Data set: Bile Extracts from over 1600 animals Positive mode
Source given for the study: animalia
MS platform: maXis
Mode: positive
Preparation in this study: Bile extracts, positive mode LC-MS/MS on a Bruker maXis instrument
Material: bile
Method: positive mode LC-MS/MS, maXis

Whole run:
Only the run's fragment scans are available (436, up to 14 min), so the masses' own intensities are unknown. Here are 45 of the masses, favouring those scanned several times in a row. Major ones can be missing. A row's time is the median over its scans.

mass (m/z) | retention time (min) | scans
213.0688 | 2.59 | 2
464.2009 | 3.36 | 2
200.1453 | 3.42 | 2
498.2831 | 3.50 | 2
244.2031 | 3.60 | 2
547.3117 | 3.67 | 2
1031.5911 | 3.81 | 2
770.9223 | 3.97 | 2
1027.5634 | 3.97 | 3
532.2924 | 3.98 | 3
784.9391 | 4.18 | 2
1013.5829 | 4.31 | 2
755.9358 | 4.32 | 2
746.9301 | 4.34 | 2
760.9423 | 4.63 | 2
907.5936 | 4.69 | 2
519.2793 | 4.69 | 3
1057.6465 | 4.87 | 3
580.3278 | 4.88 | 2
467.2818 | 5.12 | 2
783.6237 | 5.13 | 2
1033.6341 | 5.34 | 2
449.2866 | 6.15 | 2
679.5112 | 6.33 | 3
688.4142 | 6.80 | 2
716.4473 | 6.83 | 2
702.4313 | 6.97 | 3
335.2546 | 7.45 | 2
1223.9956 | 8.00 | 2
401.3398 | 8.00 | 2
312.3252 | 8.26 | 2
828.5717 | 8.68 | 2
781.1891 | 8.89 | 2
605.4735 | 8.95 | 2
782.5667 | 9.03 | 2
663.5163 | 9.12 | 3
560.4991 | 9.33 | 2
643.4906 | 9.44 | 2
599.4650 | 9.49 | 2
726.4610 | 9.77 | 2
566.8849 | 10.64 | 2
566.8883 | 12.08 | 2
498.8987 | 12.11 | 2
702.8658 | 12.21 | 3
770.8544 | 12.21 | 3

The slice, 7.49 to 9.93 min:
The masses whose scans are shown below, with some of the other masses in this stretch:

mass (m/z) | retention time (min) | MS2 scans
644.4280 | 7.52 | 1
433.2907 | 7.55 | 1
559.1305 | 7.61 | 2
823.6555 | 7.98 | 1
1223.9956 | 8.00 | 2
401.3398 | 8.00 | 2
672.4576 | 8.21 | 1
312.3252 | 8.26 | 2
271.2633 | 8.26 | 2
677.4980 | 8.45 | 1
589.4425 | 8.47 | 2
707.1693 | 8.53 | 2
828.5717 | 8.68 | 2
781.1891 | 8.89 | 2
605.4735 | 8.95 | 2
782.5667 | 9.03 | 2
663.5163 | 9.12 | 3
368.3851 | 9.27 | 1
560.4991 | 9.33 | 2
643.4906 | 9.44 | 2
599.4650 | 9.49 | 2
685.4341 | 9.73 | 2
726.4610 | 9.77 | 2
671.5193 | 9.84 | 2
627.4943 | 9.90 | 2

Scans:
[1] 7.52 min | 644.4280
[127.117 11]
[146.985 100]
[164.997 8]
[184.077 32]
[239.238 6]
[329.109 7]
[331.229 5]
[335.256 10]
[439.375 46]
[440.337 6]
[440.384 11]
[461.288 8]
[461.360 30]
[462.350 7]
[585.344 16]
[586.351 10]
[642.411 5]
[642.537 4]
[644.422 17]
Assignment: Tentative composition C34H63NO8P+.
Peak assignments:
- 146.985: C4H4O4P+
- 239.238: C16H31O+
- 335.256: C21H35O3+
- 439.375: C27H51O4+
- 440.337: C25H46NO5+
- 461.360: C29H49O4+
- 586.351: C30H53NO8P+
- 644.422: C34H63NO8P+ (precursor)

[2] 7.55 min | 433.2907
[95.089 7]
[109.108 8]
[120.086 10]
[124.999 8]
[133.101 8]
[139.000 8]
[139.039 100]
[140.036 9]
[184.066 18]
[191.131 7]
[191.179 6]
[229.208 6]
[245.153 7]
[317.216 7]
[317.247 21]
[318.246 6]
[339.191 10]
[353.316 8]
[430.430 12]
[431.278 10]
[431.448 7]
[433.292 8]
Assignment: Tentative composition C24H42NaO5+. May be an in-source fragment.
Peak assignments:
- 133.101: C10H13+
- 139.000: C4H4NaO4+
- 139.039: C7H7O3+
- 191.179: C14H23+
- 245.153: C14H22NaO2+
- 433.292: C24H42NaO5+ (precursor)

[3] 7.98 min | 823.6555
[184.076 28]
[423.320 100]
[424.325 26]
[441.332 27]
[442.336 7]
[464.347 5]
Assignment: Composition C54H88NaO4+; not identified further.
Peak assignments:
- 423.320: C27H44NaO2+

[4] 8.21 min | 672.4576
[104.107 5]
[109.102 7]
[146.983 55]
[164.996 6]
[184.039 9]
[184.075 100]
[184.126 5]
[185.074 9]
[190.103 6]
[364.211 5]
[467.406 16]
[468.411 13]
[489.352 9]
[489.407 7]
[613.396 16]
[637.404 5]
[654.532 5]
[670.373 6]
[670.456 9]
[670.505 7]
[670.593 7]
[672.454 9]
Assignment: C36H67NO8P+; most likely C36H66NO8P as [M+H]+. No structure assigned.
Peak assignments:
- 104.107: C5H14NO+
- 184.039: C11H6NO2+
- 364.211: C20H30NO5+
- 467.406: C29H55O4+
- 672.454: C36H67NO8P+ (precursor)

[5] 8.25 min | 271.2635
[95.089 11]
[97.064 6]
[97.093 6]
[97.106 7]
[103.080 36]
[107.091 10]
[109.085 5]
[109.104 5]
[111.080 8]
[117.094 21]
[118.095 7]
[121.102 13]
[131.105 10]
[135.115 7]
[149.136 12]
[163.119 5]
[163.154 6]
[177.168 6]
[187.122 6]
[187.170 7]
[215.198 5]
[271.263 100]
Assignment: Composition C17H35O2+; not identified further.

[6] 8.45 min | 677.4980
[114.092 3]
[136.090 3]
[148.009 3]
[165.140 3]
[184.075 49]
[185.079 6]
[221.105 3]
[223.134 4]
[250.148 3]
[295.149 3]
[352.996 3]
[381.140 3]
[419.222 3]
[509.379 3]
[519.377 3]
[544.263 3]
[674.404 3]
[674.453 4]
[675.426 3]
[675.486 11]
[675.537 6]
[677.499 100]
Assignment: Fragments with one fitting formula: 165.140 C10H17N2+, 114.092 C6H12NO+.

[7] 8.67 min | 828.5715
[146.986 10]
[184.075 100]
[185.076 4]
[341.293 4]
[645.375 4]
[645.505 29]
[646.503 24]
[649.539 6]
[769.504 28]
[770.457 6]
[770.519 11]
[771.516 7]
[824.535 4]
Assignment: Tentative composition C43H84NNaO10P+. This ion alone may not settle the call.
Peak assignments:
- 184.075: C12H10NO+
- 645.375: C31H59NaO10P+
- 769.504: C40H75NaO10P+
- 771.516: C40H77NaO10P+

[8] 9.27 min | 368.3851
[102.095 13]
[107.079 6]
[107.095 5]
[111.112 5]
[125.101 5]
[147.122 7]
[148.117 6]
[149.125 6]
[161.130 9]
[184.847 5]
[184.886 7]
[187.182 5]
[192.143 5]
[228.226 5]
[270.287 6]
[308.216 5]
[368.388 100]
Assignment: Tentative composition C24H50NO+. A better scan would help confirm this.

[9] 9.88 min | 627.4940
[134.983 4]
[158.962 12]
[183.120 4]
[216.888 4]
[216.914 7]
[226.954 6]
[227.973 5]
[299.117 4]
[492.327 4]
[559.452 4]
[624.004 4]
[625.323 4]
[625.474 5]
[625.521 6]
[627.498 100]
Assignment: Tentative composition C38H68NaO5+. A better scan would help confirm this.

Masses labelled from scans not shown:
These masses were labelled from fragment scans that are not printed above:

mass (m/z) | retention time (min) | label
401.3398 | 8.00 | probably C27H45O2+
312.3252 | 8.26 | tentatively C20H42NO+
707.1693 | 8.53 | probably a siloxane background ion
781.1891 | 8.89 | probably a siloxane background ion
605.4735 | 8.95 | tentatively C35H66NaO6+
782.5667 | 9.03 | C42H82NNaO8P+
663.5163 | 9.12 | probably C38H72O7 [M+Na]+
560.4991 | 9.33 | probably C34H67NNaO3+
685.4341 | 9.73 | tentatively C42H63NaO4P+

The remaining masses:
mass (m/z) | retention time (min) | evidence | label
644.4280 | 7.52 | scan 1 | tentatively C34H63NO8P+
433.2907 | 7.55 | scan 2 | tentatively C24H42NaO5+
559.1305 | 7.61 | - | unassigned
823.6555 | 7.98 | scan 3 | C54H88NaO4+
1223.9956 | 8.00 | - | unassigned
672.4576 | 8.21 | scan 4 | probably C36H66NO8P [M+H]+
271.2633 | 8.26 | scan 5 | probably C17H35O2+
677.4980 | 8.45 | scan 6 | unassigned
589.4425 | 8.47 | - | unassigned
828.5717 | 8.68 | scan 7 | tentatively C43H84NNaO10P+
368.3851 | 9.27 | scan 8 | tentatively C24H50NO+
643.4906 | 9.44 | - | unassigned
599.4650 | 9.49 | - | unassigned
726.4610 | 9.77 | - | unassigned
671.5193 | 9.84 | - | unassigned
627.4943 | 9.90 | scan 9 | tentatively C38H68NaO5+